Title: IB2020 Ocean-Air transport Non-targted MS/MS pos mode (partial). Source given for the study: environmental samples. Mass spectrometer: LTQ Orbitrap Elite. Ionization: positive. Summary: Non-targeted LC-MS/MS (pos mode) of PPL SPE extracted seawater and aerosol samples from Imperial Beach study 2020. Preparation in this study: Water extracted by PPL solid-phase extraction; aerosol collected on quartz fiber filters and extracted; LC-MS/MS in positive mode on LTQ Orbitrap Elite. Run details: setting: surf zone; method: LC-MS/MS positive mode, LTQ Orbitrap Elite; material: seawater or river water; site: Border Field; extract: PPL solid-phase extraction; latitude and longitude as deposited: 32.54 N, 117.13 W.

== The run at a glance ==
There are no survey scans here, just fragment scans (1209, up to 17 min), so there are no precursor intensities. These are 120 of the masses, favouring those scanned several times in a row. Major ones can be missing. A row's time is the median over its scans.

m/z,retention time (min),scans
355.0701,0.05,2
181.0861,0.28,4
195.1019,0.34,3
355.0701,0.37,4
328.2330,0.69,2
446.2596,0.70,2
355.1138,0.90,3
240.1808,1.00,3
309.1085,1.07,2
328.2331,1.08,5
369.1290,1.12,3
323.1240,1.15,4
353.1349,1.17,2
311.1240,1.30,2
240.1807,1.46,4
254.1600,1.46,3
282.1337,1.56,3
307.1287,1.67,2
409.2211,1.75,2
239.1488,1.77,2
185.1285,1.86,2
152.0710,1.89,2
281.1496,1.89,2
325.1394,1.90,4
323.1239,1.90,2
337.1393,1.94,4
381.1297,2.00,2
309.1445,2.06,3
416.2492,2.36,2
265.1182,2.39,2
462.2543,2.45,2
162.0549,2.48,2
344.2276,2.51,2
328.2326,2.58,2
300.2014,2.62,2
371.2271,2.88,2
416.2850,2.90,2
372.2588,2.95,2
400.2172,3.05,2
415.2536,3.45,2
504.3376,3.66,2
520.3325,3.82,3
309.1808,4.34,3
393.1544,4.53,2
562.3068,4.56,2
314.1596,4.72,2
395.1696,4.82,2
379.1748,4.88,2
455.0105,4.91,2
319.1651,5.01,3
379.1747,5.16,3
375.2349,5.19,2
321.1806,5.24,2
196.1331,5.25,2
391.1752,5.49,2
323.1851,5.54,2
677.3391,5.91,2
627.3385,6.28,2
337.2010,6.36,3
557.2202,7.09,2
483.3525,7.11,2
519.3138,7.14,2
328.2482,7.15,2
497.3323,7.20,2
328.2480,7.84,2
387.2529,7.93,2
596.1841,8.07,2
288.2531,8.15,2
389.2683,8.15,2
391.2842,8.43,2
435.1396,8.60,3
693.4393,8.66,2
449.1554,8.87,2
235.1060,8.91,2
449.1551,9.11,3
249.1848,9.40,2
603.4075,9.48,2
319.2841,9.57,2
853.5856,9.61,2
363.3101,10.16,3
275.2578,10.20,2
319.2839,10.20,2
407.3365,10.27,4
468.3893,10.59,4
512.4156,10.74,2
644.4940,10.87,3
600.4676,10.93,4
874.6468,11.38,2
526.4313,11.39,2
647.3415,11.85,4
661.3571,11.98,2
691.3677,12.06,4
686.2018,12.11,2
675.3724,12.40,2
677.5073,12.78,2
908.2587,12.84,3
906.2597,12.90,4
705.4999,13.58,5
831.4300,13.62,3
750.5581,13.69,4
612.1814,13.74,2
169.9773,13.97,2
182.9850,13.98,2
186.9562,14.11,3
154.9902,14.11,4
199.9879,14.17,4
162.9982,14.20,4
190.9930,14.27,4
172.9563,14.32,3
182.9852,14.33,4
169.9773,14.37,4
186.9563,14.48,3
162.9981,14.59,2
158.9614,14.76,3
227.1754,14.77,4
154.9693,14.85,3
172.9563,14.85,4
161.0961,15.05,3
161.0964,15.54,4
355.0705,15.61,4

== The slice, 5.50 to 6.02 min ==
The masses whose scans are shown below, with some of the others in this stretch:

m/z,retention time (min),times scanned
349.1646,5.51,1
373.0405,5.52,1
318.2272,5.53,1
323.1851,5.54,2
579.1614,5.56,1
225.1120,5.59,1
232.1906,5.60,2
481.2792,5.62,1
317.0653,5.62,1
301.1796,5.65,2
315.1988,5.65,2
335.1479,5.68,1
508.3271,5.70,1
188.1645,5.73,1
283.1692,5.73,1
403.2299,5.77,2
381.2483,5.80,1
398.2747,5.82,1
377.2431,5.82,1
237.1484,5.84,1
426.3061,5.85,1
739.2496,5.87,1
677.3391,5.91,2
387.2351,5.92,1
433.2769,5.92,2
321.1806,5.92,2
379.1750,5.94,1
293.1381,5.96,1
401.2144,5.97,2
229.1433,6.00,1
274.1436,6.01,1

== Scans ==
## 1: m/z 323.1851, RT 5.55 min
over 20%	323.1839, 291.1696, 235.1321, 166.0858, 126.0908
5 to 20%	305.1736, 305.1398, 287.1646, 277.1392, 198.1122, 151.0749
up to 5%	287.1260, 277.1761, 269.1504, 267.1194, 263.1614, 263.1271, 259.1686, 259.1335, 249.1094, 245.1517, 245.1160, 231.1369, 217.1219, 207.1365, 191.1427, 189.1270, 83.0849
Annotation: Composition C18H27O5+; not identified further. This scan alone may not settle the call.

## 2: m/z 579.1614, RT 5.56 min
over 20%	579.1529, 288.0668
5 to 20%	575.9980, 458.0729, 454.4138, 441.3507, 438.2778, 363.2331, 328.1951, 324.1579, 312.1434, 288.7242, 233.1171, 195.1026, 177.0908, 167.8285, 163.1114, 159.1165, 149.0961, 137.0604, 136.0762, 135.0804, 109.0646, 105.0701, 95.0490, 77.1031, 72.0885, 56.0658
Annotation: Fragments with one fitting formula: 163.1114 C11H15O+, 159.1165 C12H15+, 149.0961 C10H13O+, 135.0804 C9H11O+, 109.0646 C7H9O+, 95.0490 C6H7O+. Formula: undetermined. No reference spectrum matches.

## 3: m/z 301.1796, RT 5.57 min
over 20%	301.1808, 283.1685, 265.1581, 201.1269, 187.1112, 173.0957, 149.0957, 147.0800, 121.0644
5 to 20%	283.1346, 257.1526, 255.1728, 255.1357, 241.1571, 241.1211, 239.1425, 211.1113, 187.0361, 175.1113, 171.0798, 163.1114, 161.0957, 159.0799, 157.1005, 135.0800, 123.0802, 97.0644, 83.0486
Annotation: Formula C19H24O3, ion [M+H]+. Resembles adrenosterone (CC12CC(=O)C3C(CCC4=CC(=O)CCC43C)C1CCC2=O) but not peak for peak; possibly an isomer.
Peak assignments:
  m/z 301.1808 C19H25O3+ precursor
  m/z 283.1685 C19H23O2+ (loss of H2O)
  m/z 265.1581 C19H21O+ (loss of 2 H2O)
  m/z 257.1526 C17H21O2+ (loss of C2H4O)
  m/z 255.1728 C18H23O+ (loss of CH2O2)
  m/z 241.1571 C17H21O+ (loss of C2H4O2)
  m/z 239.1425 C17H19O+ (loss of C2H6O2)
  m/z 201.1269 C14H17O+ (loss of C5H8O2)
  m/z 187.1112 C13H15O+ (loss of C6H10O2)
  m/z 175.1113 C12H15O+ (loss of C7H10O2)
  m/z 173.0957 C12H13O+ (loss of C7H12O2)
  m/z 171.0798 C12H11O+ (loss of C7H14O2)
  m/z 163.1114 C11H15O+ (loss of C8H10O2)
  m/z 161.0957 C11H13O+ (loss of C8H12O2)
  m/z 159.0799 C11H11O+ (loss of C8H14O2)
  m/z 157.1005 C12H13+ (loss of C7H12O3)
  m/z 149.0957 C10H13O+ (loss of C9H12O2)
  m/z 147.0800 C10H11O+ (loss of C9H14O2)
  m/z 135.0800 C9H11O+ (loss of C10H14O2)
  m/z 123.0802 C8H11O+ (loss of C11H14O2)
  m/z 121.0644 C8H9O+ (loss of C11H16O2)
  m/z 97.0644 C6H9O+
  m/z 83.0486 C5H7O+

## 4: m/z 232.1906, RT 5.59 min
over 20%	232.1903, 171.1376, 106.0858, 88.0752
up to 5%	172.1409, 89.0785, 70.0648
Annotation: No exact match. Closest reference: Lauryl diethanolamide, CCCCCCCCCCCC(=O)N(CCO)CCO ([M+H]+ 288.2533), shifted by -56.0626 (-C4H8). Formula C12H25NO3, [M+H]+. Reads as C4H8 fewer (shorter chain). The link is tentative.
Peak assignments:
  m/z 232.1903 C12H26NO3+ precursor
  m/z 171.1376 C10H19O2+ (loss of C2H7NO)
  m/z 106.0858 C4H12NO2+ (loss of C8H14O)
  m/z 88.0752 C4H10NO+ (loss of C8H16O2)
  m/z 70.0648 C4H8N+ (loss of C8H18O3)

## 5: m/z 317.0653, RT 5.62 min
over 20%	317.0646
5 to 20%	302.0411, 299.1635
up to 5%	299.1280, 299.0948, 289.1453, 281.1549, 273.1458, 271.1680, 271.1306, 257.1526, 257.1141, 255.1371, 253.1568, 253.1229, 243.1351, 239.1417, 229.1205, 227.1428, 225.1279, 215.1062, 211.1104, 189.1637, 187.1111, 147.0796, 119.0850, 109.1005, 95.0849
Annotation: Composition C16H13O7+; not identified further. (p = 0.94).
Peak assignments:
  m/z 317.0646 C16H13O7+ precursor
  m/z 302.0411 C15H10O7+•

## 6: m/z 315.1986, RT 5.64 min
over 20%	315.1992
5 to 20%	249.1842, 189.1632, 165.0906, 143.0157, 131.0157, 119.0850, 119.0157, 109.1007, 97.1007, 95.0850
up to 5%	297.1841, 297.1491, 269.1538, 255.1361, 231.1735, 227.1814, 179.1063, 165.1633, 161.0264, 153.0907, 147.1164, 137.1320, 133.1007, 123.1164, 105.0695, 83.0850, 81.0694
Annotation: Formula candidates: C17H31O3S+, score 0.63. Under C17H31O3S+: fragments: 249.1842 C16H25O2+, 231.1735 C16H23O+, 227.1814 C14H27S+, 189.1632 C14H21+, 179.1063 C11H15O2+, 165.1633 C12H21+, 165.0906 C10H13O2+, 161.0264 C6H9O3S+, 153.0907 C9H13O2+, 147.1164 C11H15+, 143.0157 C6H7O2S+, 137.1320 C10H17+, 133.1007 C10H13+, 131.0157 C5H7O2S+, 123.1164 C9H15+, 119.0850 C9H11+, 119.0157 C4H7O2S+, 109.1007 C8H13+, 105.0695 C8H9+, 97.1007 C7H13+, 95.0850 C7H11+, 83.0850 C6H11+, 81.0694 C6H9+. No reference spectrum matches.

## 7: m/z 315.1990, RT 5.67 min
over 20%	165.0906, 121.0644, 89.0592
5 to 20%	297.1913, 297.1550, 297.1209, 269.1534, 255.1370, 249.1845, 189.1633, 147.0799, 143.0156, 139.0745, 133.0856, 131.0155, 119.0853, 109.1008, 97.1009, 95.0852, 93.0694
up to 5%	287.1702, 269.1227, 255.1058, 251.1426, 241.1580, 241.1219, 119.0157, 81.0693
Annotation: Fragments with one fitting formula: 133.0856 C6H13O3+, 109.1008 C8H13+, 97.1009 C7H13+, 95.0852 C7H11+, 93.0694 C7H9+, 89.0592 C4H9O2+. Formula: undetermined. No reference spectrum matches.

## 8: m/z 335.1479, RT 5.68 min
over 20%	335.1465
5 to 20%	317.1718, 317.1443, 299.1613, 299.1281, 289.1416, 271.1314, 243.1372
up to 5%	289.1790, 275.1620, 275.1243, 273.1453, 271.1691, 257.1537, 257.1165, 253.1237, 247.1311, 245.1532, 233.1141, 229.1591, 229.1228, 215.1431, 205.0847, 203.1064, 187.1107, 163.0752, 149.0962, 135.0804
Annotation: Ion formula probably C18H23O6+. This scan alone may not settle the call.

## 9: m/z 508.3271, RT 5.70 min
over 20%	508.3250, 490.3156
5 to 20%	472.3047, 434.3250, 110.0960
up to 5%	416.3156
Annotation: Composition C28H46NO7+; not identified further. (p = 1.00).
Peak assignments:
  m/z 508.3250 C28H46NO7+ precursor
  m/z 490.3156 C28H44NO6+ (loss of H2O)
  m/z 472.3047 C28H42NO5+ (loss of 2 H2O)
  m/z 434.3250 C26H44NO4+ (loss of C2H2O3)
  m/z 110.0960 C7H12N+

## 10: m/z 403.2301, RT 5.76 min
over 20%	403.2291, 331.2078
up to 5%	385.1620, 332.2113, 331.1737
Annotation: Likely formula C18H36O8 ([M+Na]+, ion C18H36NaO8+). (p = 0.96).
Possible structures for C18H36O8 [M+Na]+ (probability):
  CCC(C)COCCOCCOCCOCCOCCOCCC(=O)O: 0.24
  CC(O)COC(C)COC(C)COC(C)COC(C)COCCC(=O)O: 0.23
  CCCCCOCCOCCOCCOCCOCCOCCC(=O)O: 0.04
  not listed: 0.49
Peak assignments:
  m/z 403.2291 C18H36NaO8+ precursor
  m/z 331.2078 C15H32NaO6+ (loss of C3H4O2)

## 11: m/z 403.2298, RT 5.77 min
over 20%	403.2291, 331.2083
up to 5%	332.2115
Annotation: Likely formula C18H36O8 ([M+Na]+, ion C18H36NaO8+). (p = 0.85).
Peak assignments:
  m/z 403.2291 C18H36NaO8+ precursor
  m/z 331.2083 C15H32NaO6+ (loss of C3H4O2)

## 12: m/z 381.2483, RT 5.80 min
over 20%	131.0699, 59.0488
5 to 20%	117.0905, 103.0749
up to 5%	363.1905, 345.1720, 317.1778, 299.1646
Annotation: Appears at about the same time as scan 10, and the two masses fit one molecule, C18H36O8, as [M+Na]+ there and [M+H]+ here. That would make the ion C18H37O8+.
Possible structures for C18H36O8 [M+H]+ (probability):
  CC(O)COC(C)COC(C)COC(C)COC(C)COC(C)C(=O)O (in silico): 0.18
  CC(O)COC(C)COC(C)COC(C)C(=O)OC(C)COC(C)CO: 0.05
  CC(O)COC(C)COC(C)COC(C)COC(C)COCCC(=O)O: 0.03
  not listed: 0.74
Peak assignments:
  m/z 131.0699 C6H11O3+
  m/z 117.0905 C6H13O2+
  m/z 103.0749 C5H11O2+
  m/z 59.0488 C3H7O+

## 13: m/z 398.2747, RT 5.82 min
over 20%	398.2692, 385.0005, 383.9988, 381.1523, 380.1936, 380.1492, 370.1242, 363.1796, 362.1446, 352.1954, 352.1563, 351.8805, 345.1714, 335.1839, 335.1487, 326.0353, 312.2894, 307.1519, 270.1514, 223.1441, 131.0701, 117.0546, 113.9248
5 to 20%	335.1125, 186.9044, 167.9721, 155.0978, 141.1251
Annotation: Comes out with scan 10, and the two masses fit one molecule, C18H36O8, as [M+Na]+ there and [M+NH4]+ here. The ion is then C18H40NO8+.

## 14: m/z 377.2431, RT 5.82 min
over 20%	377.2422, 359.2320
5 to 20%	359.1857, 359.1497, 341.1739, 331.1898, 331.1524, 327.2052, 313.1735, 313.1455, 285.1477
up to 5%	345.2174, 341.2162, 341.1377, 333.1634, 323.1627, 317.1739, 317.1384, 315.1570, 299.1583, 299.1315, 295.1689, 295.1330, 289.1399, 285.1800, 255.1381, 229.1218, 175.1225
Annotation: Ion formula probably C21H33N2O4+. (p = 0.59).
Peak assignments:
  m/z 377.2422 C21H33N2O4+ precursor
  m/z 359.2320 C21H31N2O3+ (loss of H2O)
  m/z 331.1898 C20H27O4+ (loss of CH6N2)
  m/z 327.2052 C20H27N2O2+
  m/z 317.1739 C19H25O4+ (loss of C2H8N2)
  m/z 295.1689 C20H23O2+
  m/z 285.1800 C14H25N2O4+ (loss of C7H8)
  m/z 285.1477 C18H21O3+
  m/z 229.1218 C15H17O2+ (loss of C6H16N2O2)
  m/z 175.1225 C11H15N2+

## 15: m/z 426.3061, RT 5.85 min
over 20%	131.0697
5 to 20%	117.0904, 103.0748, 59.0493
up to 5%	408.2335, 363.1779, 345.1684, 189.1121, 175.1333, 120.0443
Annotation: Ion formula probably C20H44NO8+. (p = 0.67).
Peak assignments:
  m/z 131.0697 C6H11O3+
  m/z 117.0904 C6H13O2+
  m/z 103.0748 C5H11O2+
  m/z 59.0493 C3H7O+

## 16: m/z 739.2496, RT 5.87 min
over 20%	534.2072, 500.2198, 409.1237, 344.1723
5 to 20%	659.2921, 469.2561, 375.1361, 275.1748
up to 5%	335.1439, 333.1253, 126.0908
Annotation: Mass differences fit SO3 to 659.2921. Formula candidates: C40H39N2O12+, score 0.17. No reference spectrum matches.

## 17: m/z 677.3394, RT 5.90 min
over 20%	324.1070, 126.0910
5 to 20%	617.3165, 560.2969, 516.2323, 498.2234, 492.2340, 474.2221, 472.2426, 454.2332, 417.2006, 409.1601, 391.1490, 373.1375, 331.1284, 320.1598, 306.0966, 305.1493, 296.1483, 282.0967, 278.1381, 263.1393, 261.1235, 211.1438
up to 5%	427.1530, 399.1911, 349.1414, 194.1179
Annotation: Mass differences fit C2H4O2 to 617.3165. Fragments with one fitting formula: 126.0910 C7H12NO+. Formula: undetermined. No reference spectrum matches.

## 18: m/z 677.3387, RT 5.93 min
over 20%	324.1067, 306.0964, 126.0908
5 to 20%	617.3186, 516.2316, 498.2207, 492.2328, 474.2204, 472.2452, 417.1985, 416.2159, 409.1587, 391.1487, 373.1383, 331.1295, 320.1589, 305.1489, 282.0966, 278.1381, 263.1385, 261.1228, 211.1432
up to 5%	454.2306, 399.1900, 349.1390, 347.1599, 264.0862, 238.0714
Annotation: Fragments with one fitting formula: 126.0908 C7H12NO+. Formula candidates: C33H49N4O11+, score 0.10. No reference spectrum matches.

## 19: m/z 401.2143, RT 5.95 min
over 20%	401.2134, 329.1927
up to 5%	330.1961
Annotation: Likely formula C18H34O8 ([M+Na]+, ion C18H34NaO8+). (p = 0.85).
Peak assignments:
  m/z 401.2134 C18H34NaO8+ precursor
  m/z 329.1927 C15H30NaO6+ (loss of C3H4O2)

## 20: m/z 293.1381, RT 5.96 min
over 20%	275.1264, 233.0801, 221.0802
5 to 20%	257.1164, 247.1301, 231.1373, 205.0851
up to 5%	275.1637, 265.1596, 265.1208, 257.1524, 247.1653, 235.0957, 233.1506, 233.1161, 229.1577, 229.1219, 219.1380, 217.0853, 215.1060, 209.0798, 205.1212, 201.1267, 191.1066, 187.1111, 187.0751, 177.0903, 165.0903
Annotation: Likely formula C16H20O5 ([M+H]+, ion C16H21O5+). (p = 0.77).
Peak assignments:
  m/z 275.1264 C16H19O4+ (loss of H2O)
  m/z 257.1164 C16H17O3+ (loss of 2 H2O)
  m/z 235.0957 C13H15O4+ (loss of C3H6O)
  m/z 233.1161 C14H17O3+ (loss of C2H4O2)
  m/z 233.0801 C13H13O4+ (loss of C3H8O)
  m/z 231.1373 C15H19O2+ (loss of CH2O3)
  m/z 229.1219 C15H17O2+ (loss of CH2O2 + H2O)
  m/z 221.0802 C12H13O4+ (loss of C4H8O)
  m/z 205.0851 C12H13O3+ (loss of C4H8O2)
  m/z 191.1066 C12H15O2+ (loss of C4H6O3)

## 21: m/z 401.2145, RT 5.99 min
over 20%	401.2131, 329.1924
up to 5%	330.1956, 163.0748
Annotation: Ion formula probably C18H34NaO8+. (p = 0.57).
Peak assignments:
  m/z 401.2131 C18H34NaO8+ precursor
  m/z 329.1924 C15H30NaO6+ (loss of C3H4O2)
  m/z 163.0748 C10H11O2+

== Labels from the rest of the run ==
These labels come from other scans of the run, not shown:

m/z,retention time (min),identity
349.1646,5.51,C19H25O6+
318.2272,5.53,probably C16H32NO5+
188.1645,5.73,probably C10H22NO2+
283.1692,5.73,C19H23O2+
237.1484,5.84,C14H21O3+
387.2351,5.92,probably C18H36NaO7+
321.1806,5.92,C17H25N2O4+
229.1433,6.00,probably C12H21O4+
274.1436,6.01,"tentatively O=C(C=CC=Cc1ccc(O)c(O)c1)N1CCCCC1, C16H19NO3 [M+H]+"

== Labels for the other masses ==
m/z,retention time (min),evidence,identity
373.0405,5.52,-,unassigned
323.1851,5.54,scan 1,probably C18H27O5+
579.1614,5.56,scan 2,unassigned
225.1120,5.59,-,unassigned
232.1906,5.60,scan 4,probably C12H25NO3 [M+H]+
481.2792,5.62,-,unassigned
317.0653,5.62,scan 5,C16H13O7+
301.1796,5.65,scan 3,"tentatively adrenosterone or an isomer, C19H24O3 [M+H]+"
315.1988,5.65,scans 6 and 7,unassigned
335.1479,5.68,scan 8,tentatively C18H23O6+
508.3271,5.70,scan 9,C28H46NO7+
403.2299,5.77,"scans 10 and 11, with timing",probably [M+Na]+ of the molecule that gives 381.2483 (C18H36O8)
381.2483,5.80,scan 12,probably C18H36O8 [M+H]+
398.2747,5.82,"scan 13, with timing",probably [M+NH4]+ of the molecule that gives 381.2483 (C18H36O8)
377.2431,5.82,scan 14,tentatively C21H33N2O4+
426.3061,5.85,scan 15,tentatively C20H44NO8+
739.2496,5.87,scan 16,unassigned
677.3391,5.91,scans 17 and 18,unassigned
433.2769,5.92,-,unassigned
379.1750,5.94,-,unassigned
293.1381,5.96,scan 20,probably C16H20O5 [M+H]+
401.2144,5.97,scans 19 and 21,probably C18H34O8 [M+Na]+

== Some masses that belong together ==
- At 5.80 min, 3 masses probably come from one molecule, C18H36O8: 381.2483 [M+H]+, 403.2299 [M+Na]+ and 398.2747 [M+NH4]+.